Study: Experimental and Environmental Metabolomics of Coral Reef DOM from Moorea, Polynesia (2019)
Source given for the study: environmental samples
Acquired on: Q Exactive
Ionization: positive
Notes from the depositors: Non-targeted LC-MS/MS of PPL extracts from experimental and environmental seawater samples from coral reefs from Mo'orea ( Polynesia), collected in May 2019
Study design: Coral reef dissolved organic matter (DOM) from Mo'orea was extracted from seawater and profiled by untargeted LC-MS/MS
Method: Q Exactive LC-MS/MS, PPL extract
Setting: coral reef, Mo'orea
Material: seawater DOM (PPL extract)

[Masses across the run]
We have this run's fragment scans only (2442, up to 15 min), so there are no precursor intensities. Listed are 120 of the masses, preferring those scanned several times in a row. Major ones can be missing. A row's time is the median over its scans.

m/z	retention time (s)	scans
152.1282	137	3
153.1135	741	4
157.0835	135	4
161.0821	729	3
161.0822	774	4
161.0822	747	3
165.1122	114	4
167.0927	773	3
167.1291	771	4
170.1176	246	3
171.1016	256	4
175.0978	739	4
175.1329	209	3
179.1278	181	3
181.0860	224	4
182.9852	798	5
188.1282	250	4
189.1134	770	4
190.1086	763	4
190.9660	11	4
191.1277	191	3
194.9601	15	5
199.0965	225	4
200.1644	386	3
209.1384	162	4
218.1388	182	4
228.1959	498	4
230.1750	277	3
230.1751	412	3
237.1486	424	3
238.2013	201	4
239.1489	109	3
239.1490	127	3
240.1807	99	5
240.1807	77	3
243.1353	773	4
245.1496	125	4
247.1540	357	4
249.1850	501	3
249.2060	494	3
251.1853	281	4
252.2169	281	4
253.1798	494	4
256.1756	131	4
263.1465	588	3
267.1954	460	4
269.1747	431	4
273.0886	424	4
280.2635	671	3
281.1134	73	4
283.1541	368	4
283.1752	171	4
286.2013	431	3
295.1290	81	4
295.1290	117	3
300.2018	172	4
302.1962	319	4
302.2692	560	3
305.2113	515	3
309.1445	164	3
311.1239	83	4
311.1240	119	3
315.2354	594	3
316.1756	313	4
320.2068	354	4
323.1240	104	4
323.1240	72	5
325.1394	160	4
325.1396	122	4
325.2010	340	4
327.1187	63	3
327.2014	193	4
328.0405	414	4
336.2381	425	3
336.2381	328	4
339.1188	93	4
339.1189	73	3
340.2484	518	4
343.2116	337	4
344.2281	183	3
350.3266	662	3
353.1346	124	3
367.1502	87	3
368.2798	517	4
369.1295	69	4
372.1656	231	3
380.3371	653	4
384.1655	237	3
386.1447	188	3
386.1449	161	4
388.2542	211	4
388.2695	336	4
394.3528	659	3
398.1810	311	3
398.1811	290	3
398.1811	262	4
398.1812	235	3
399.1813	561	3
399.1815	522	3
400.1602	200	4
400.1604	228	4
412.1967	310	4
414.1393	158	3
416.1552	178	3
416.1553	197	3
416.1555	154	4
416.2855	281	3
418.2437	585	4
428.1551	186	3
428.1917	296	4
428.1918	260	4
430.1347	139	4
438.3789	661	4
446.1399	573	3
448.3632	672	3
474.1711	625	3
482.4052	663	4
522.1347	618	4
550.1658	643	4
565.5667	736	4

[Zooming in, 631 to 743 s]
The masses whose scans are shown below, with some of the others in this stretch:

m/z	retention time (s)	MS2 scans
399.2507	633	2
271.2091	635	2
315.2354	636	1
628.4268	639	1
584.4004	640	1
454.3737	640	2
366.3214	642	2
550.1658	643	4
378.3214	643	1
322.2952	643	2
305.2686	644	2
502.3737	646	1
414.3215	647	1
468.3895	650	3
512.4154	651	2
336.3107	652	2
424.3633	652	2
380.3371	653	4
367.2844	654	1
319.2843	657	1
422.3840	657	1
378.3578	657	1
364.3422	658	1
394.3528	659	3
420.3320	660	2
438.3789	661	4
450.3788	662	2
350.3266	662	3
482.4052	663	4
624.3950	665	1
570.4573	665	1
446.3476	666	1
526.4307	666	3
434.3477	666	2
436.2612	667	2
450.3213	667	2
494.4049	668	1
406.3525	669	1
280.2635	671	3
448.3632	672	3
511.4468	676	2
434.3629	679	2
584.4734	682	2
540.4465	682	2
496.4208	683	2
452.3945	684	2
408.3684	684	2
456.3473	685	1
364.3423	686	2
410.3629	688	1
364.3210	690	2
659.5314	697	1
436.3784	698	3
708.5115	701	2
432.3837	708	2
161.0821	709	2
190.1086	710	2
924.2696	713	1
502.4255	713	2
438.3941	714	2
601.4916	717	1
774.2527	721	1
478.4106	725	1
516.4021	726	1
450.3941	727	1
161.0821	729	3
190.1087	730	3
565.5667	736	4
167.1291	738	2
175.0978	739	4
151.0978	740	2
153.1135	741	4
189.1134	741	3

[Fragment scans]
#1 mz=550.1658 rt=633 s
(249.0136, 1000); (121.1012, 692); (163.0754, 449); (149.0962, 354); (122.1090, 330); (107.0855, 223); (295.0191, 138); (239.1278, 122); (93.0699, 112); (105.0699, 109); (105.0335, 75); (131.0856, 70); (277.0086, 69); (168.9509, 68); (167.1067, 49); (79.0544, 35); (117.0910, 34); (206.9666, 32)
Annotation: By mass alone: 149.0962 C10H13O+, 121.1012 C9H13+, 107.0855 C8H11+, 105.0699 C8H9+, 93.0699 C7H9+. Formula: undetermined. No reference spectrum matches.

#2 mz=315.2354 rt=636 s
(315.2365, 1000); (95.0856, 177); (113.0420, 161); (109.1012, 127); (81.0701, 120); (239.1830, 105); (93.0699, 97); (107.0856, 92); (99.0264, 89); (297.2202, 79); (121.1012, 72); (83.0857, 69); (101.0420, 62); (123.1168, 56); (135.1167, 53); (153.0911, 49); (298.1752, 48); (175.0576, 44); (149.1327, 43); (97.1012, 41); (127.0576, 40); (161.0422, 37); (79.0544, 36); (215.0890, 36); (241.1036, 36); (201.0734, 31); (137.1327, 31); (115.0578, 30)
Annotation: Tentative formulas, best first: C18H35O2S+, score 0.59. Under C18H35O2S+: peaks explained: 239.1830 C15H27S+, 113.0420 C6H9S+, 109.1012 C8H13+, 95.0856 C7H11+, 93.0699 C7H9+, 81.0701 C6H9+. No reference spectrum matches.

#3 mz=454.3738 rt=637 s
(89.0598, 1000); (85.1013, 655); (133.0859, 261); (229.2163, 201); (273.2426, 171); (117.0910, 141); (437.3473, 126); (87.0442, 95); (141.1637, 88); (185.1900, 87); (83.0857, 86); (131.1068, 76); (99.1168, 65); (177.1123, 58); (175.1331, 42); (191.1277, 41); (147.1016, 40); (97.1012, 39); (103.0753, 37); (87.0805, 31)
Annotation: Mass differences fit NH3 to 437.3473. Fragments: 437.3473 C23H49O7+, 229.2163 C14H29O2+, 133.0859 C6H13O3+, 117.0910 C6H13O2+, 89.0598 C4H9O2+, 85.1013 C6H13+. [M+NH4]+ of C23H48O7; a weak lead is CCCCCCCCCCCOCCOCCOCCOCCOCCOCCO or something close to it. Confidence 0.51.

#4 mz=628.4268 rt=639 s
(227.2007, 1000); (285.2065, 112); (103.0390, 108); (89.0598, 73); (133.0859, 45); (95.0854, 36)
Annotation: Fragment formulas: 285.2065 C16H29O4+, 227.2007 C14H27O2+. Likely formula C30H58O12 ([M+NH4]+, ion C30H62NO12+). Confidence 0.94.
Possible structures for C30H58O12 [M+NH4]+ (probability): CCCCCCCCCCCC(=O)OCCOCCOCCOCCOCCOCCOCCOCCOCC(=O)O 45%; CCCCCCCCCCCC(=O)OCCOC(=O)COCCOCCOCCOCCOCCOCCOCCO (in silico) 6%; not listed 49%

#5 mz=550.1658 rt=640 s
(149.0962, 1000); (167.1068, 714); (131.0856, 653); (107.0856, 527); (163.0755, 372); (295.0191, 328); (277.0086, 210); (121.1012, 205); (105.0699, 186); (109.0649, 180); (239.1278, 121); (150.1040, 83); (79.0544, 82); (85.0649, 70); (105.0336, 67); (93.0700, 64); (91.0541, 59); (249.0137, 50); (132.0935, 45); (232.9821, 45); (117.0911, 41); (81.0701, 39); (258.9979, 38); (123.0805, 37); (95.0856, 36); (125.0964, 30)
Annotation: By mass alone: 167.1068 C10H15O2+, 149.0962 C10H13O+, 131.0856 C10H11+, 121.1012 C9H13+, 107.0856 C8H11+. Tentative formulas, best first: C20H34NNaO13P+, score 0.19. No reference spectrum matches.

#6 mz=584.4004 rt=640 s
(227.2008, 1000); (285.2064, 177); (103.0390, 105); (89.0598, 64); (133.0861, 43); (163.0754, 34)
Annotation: Assigned ions: 285.2064 C16H29O4+, 227.2008 C14H27O2+, 103.0390 C4H7O3+. Ion formula probably C28H58NO11+. Confidence 0.71. Likely class: Carboxylic acids and derivatives.

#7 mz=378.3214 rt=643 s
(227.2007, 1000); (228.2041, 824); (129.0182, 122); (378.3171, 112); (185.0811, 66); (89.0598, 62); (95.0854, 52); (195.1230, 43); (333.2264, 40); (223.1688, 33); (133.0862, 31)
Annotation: Peaks explained: 195.1230 C8H19O5+, 95.0854 C7H11+. Ion formula C20H44NO5+; adduct and structure open. Some main peaks are unassigned, so the spectrum may be mixed.

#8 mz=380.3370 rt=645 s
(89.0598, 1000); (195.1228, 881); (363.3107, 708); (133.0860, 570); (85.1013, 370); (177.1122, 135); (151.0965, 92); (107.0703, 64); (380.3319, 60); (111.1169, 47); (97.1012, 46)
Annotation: Mass differences fit NH3 to 363.3107. Peaks explained: 363.3107 C20H43O5+, 195.1228 C8H19O5+, 151.0965 C6H15O4+, 85.1013 C6H13+. Likely 3,6,9,12-Tetraoxatetracosan-1-ol, CCCCCCCCCCCCOCCOCCOCCOCCO or a close isomer (C20H42O5, [M+NH4]+). Confidence 0.83.

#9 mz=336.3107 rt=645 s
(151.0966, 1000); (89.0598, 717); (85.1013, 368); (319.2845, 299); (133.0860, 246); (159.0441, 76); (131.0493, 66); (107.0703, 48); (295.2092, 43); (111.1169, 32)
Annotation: Mass differences fit NH3 to 319.2845. Assigned ions: 319.2845 C18H39O4+, 151.0966 C6H15O4+, 85.1013 C6H13+. Likely Triethylene Glycol Monododecyl Ether, CCCCCCCCCCCCOCCOCCOCCO or a close isomer (C18H38O4, [M+NH4]+). Confidence 0.72.

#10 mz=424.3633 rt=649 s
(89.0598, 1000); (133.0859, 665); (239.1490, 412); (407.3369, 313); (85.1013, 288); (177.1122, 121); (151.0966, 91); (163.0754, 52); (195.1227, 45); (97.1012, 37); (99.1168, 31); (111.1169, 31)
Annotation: Mass differences fit NH3 to 407.3369. Fragments: 407.3369 C22H47O6+, 239.1490 C10H23O6+, 195.1227 C8H19O5+, 151.0966 C6H15O4+, 85.1013 C6H13+. Likely Laureth-5, CCCCCCCCCCCCOCCOCCOCCOCCOCCO or a close isomer (C22H46O6, [M+NH4]+). Confidence 0.81.

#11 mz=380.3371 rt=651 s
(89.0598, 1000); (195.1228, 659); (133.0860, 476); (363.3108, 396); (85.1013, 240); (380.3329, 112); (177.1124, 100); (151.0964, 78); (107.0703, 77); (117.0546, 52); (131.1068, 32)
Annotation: Mass differences fit NH3 to 363.3108. Assigned ions: 363.3108 C20H43O5+, 195.1228 C8H19O5+. Likely 3,6,9,12-Tetraoxatetracosan-1-ol, CCCCCCCCCCCCOCCOCCOCCOCCO or a close isomer (C20H42O5, [M+NH4]+). Confidence 0.83.

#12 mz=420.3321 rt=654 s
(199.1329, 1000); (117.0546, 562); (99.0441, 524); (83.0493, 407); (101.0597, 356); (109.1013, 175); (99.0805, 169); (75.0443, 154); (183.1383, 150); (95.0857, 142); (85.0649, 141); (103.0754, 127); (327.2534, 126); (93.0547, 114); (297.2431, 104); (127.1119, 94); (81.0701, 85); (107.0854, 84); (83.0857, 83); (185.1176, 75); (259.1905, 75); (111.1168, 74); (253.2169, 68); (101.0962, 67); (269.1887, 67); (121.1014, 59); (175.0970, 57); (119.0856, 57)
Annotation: Assigned product ions: 199.1329 C11H19O3+, 117.0546 C5H9O3+, 99.0441 C5H7O2+, 83.0493 C5H7O+. Ion formula probably C22H46NO6+. Confidence 0.61.

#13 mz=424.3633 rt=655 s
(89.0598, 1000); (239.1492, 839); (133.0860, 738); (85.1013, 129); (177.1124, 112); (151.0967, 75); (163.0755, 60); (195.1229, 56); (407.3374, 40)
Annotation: Fragments: 239.1492 C10H23O6+, 151.0967 C6H15O4+, 85.1013 C6H13+. Likely Laureth-5, CCCCCCCCCCCCOCCOCCOCCOCCOCCO or a close isomer (C22H46O6, [M+NH4]+). Confidence 0.80.

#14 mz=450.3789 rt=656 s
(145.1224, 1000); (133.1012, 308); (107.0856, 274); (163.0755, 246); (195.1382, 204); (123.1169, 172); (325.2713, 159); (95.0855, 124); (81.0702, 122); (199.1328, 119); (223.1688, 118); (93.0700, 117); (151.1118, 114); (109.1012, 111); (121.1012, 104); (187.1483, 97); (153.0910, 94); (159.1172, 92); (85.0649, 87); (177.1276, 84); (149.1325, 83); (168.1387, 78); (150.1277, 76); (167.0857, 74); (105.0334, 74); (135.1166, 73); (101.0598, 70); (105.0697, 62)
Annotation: Ion formula probably C24H52NO6+. This ion alone may not settle the call. Confidence 0.83.

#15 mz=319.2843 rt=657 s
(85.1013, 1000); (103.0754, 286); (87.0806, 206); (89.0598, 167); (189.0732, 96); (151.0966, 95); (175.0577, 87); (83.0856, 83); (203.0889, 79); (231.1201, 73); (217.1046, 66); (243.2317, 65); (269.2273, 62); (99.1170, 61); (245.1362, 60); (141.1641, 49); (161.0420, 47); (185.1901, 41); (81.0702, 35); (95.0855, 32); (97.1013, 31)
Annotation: This mass peaks at the same time as that of scan 9, and the two masses fit one molecule, C18H38O4, as [M+NH4]+ there and [M+H]+ here. Assigned product ions: 151.0966 C6H15O4+, 103.0754 C5H11O2+, 87.0806 C5H11O+, 85.1013 C6H13+. [M+H]+ of C18H38O4; a weak lead is Triethylene Glycol Monododecyl Ether, CCCCCCCCCCCCOCCOCCOCCO or something close to it. Confidence 0.56.

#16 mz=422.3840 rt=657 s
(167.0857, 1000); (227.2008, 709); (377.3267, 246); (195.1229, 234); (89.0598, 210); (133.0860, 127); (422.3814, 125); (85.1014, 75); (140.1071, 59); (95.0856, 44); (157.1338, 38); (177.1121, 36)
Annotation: Mass differences fit C2H7N to 377.3267. Assigned ions: 377.3267 C21H45O5+, 227.2008 C14H27O2+, 195.1229 C8H19O5+, 95.0856 C7H11+, 85.1014 C6H13+. Likely formula C23H48O5 ([M+NH4]+, ion C23H52NO5+). Confidence 0.76.
Possible structures for C23H48O5 [M+NH4]+ (probability): 2-[2-[2-(2-pentadecoxyethoxy)ethoxy]ethoxy]ethanol, CCCCCCCCCCCCCCCOCCOCCOCCOCCO 16%; not listed 84%

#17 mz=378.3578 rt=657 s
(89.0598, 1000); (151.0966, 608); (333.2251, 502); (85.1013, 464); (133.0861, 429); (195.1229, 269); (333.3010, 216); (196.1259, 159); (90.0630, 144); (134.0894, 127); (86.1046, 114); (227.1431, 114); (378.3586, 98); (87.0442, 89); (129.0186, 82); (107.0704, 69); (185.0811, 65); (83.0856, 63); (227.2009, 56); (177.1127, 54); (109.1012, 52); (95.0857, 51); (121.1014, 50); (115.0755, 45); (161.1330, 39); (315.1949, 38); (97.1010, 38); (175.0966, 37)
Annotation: Mass differences fit C2H7N to 333.3010. Peaks explained: 333.3010 C19H41O4+, 151.0966 C6H15O4+, 87.0442 C4H7O2+, 85.1013 C6H13+. [M+NH4]+ of C21H44O4; a weak lead is 2-[2-(2-pentadecoxyethoxy)ethoxy]ethanol, CCCCCCCCCCCCCCCOCCOCCOCCO or something close to it. Confidence 0.51.
Possible structures for C21H44O4 [M+NH4]+ (probability): 2-[2-(2-pentadecoxyethoxy)ethoxy]ethanol, CCCCCCCCCCCCCCCOCCOCCOCCO 23%; not listed 77%

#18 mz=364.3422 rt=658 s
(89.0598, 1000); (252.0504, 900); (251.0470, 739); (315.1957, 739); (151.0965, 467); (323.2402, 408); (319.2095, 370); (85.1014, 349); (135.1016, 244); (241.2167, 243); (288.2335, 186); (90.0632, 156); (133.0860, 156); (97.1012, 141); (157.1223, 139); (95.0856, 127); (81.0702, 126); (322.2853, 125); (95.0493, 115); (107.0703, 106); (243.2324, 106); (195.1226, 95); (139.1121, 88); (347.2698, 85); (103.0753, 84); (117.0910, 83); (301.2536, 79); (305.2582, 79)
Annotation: Ion formula probably C20H46NO4+. A better scan would help confirm this.

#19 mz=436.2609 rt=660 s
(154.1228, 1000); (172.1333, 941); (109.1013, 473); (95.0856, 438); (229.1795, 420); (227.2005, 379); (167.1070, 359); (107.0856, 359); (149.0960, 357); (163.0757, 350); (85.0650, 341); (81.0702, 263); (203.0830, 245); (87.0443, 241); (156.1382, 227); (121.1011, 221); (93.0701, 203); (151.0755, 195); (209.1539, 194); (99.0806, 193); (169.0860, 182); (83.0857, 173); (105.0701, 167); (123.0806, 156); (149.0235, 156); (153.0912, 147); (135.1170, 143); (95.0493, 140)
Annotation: By mass alone: 172.1333 C9H18NO2+, 167.1070 C10H15O2+, 154.1228 C9H16NO+, 109.1013 C8H13+, 95.0856 C7H11+. Tentative formulas, best first: C24H39NO4P+, score 0.35. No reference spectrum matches.

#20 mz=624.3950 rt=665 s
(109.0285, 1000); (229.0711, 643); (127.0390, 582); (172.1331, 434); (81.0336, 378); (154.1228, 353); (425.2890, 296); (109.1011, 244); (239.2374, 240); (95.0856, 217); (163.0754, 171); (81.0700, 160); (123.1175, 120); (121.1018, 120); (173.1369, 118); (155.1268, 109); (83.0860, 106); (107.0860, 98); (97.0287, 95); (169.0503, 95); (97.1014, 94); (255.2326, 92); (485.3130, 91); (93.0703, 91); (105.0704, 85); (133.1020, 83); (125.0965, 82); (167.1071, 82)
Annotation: Fragments: 229.0711 C10H13O6+, 172.1331 C9H18NO2+, 127.0390 C6H7O3+, 109.0285 C6H5O2+. Ion formula C30H58NO12+; adduct and structure open. Confidence 1.00. Likely class: Saccharolipids.

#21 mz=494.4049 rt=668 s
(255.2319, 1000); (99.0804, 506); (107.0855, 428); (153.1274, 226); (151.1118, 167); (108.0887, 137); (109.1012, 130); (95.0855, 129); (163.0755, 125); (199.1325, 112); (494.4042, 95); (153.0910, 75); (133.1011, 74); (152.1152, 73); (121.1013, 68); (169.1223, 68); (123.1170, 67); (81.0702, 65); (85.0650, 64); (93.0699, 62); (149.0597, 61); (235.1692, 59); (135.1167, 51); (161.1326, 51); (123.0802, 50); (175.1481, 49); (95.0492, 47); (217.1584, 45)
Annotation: Ion formula probably C26H56NO7+. This ion alone may not settle the call. Confidence 0.68.

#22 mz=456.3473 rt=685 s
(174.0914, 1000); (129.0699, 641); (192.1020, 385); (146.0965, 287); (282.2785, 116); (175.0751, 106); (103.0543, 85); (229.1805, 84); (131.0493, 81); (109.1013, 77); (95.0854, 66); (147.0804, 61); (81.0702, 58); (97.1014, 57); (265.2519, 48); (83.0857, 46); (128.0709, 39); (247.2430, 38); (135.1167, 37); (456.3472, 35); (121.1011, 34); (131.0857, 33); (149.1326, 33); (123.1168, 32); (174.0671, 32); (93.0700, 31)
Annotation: Assigned ions: 174.0914 C11H12NO+, 129.0699 C10H9+. Ion formula C29H46NO3+; adduct and structure open. Confidence 0.98.

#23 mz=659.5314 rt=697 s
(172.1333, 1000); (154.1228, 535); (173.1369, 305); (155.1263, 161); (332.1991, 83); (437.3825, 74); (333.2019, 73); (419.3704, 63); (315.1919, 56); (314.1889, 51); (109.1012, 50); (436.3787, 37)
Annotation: By mass alone: 172.1333 C9H18NO2+, 154.1228 C9H16NO+, 109.1012 C8H13+. Formula: undetermined. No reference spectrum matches.

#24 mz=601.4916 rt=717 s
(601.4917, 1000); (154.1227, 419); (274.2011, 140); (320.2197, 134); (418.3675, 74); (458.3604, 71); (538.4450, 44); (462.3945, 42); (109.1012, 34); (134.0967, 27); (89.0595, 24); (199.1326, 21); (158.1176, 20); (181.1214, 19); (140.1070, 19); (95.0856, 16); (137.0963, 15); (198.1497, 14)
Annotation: By mass alone: 154.1227 C9H16NO+, 134.0967 C9H12N+, 109.1012 C8H13+, 89.0595 C4H9O2+. Formula: undetermined. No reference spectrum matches.

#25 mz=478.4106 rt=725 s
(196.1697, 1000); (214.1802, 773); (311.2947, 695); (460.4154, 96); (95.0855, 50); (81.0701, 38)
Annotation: Ion formula C26H56NO6+; adduct and structure open. Confidence 0.98.

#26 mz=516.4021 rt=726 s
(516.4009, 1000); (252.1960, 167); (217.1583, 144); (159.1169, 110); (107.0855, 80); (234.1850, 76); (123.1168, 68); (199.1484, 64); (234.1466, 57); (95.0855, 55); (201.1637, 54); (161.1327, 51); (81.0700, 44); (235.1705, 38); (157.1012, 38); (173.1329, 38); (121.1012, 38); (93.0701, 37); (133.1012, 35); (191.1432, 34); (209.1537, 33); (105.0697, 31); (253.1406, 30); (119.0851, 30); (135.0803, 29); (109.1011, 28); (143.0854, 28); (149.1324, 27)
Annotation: By mass alone: 161.1327 C12H17+, 159.1169 C12H15+, 123.1168 C9H15+, 107.0855 C8H11+, 95.0855 C7H11+. Formula: undetermined. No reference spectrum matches.

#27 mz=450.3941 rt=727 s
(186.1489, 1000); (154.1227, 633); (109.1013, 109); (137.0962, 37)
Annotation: Fragments: 186.1489 C10H20NO2+, 154.1227 C9H16NO+, 109.1013 C8H13+. Ion formula C28H52NO3+; adduct and structure open. Confidence 1.00. Likely class: Fatty Acyls.

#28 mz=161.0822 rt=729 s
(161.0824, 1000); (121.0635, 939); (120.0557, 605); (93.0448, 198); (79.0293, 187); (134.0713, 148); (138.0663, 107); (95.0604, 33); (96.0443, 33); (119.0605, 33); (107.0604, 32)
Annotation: Fragments: 120.0557 C6H6N3+, 93.0448 C5H5N2+, 79.0293 C4H3N2+. Ion formula C8H9N4+; adduct and structure open. Confidence 1.00.

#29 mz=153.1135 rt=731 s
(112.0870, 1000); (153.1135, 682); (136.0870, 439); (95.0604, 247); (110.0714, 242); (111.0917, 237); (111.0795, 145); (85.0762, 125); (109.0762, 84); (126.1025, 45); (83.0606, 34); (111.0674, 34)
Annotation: Fragment formulas: 136.0870 C7H10N3+, 112.0870 C5H10N3+, 111.0917 C6H11N2+, 110.0714 C5H8N3+, 95.0604 C5H7N2+, 85.0762 C4H9N2+. Ion formula C7H13N4+; adduct and structure open. Confidence 1.00.

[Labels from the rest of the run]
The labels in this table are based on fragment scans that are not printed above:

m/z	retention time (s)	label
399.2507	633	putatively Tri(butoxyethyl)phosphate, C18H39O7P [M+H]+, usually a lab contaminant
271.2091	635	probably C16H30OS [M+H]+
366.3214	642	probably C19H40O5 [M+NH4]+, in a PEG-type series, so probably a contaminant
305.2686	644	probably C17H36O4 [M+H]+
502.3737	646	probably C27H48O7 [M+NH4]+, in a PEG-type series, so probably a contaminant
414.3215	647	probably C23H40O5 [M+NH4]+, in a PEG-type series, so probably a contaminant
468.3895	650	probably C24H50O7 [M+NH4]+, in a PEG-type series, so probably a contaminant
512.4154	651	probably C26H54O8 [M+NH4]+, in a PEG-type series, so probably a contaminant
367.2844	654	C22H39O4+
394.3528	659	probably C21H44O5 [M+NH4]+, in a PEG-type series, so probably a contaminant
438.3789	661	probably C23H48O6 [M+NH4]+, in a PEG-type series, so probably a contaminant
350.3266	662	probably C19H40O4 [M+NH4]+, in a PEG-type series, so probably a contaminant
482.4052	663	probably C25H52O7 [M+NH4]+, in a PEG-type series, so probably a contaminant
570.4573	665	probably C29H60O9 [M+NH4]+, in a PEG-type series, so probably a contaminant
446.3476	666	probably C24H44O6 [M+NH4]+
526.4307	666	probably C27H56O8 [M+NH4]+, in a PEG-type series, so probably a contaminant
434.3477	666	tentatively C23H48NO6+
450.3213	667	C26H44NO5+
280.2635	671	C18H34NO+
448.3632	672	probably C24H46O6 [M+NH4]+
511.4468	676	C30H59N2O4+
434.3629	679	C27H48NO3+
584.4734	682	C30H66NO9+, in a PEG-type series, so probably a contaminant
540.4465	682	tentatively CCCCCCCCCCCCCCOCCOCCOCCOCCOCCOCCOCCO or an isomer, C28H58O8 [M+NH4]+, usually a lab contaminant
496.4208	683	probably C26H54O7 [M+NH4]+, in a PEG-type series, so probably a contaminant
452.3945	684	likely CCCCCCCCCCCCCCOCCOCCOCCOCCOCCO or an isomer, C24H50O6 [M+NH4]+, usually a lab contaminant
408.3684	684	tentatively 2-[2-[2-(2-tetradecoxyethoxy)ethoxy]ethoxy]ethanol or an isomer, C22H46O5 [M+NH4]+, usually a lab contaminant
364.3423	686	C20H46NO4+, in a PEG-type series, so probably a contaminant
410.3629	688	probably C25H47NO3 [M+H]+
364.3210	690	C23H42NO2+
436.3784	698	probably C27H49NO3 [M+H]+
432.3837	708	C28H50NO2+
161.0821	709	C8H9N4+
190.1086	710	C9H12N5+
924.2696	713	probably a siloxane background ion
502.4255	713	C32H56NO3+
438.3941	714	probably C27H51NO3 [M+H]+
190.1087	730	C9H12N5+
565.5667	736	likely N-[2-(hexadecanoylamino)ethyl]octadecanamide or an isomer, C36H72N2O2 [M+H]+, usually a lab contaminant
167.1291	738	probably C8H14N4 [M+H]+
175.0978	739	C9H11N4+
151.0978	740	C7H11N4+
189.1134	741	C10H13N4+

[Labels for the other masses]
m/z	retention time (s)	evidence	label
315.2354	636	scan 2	unlabelled
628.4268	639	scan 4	probably C30H58O12 [M+NH4]+
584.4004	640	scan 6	tentatively C28H58NO11+
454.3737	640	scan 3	tentatively CCCCCCCCCCCOCCOCCOCCOCCOCCOCCO or an isomer, C23H48O7 [M+NH4]+, usually a lab contaminant
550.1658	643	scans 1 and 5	unlabelled
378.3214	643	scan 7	probably C20H44NO5+ (the spectrum may be mixed)
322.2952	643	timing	probably [M+NH4]+ of the molecule that gives 305.2686 (C17H36O4)
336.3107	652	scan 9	likely Triethylene Glycol Monododecyl Ether or an isomer, C18H38O4 [M+NH4]+, usually a lab contaminant
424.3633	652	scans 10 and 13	likely Laureth-5 or an isomer, C22H46O6 [M+NH4]+, usually a lab contaminant
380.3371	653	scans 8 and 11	likely 3,6,9,12-Tetraoxatetracosan-1-ol or an isomer, C20H42O5 [M+NH4]+, usually a lab contaminant
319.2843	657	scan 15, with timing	probably [M+H]+ of the molecule that gives 336.3107 (likely Triethylene Glycol Monododecyl Ether or an isomer), usually a lab contaminant
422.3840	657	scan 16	probably C23H48O5 [M+NH4]+
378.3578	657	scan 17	tentatively 2-[2-(2-pentadecoxyethoxy)ethoxy]ethanol or an isomer, C21H44O4 [M+NH4]+, usually a lab contaminant
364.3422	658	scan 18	tentatively C20H46NO4+, in a PEG-type series, so probably a contaminant
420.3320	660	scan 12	tentatively C22H46NO6+
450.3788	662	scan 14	tentatively C24H52NO6+
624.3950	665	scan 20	C30H58NO12+
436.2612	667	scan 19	unlabelled
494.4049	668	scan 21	tentatively C26H56NO7+
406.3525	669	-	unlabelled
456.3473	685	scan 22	C29H46NO3+
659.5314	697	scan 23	unlabelled
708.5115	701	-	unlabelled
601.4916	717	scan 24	unlabelled
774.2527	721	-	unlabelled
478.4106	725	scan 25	C26H56NO6+
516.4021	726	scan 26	unlabelled
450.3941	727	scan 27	C28H52NO3+
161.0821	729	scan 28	C8H9N4+
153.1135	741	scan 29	C7H13N4+

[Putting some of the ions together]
- At 644 s, 2 masses probably come from one molecule, C17H36O4: 305.2686 [M+H]+ and 322.2952 [M+NH4]+.
- At 652 s, 2 masses probably come from one molecule, likely Triethylene Glycol Monododecyl Ether or an isomer (C18H38O4), usually a lab contaminant: 336.3107 [M+NH4]+ and 319.2843 [M+H]+.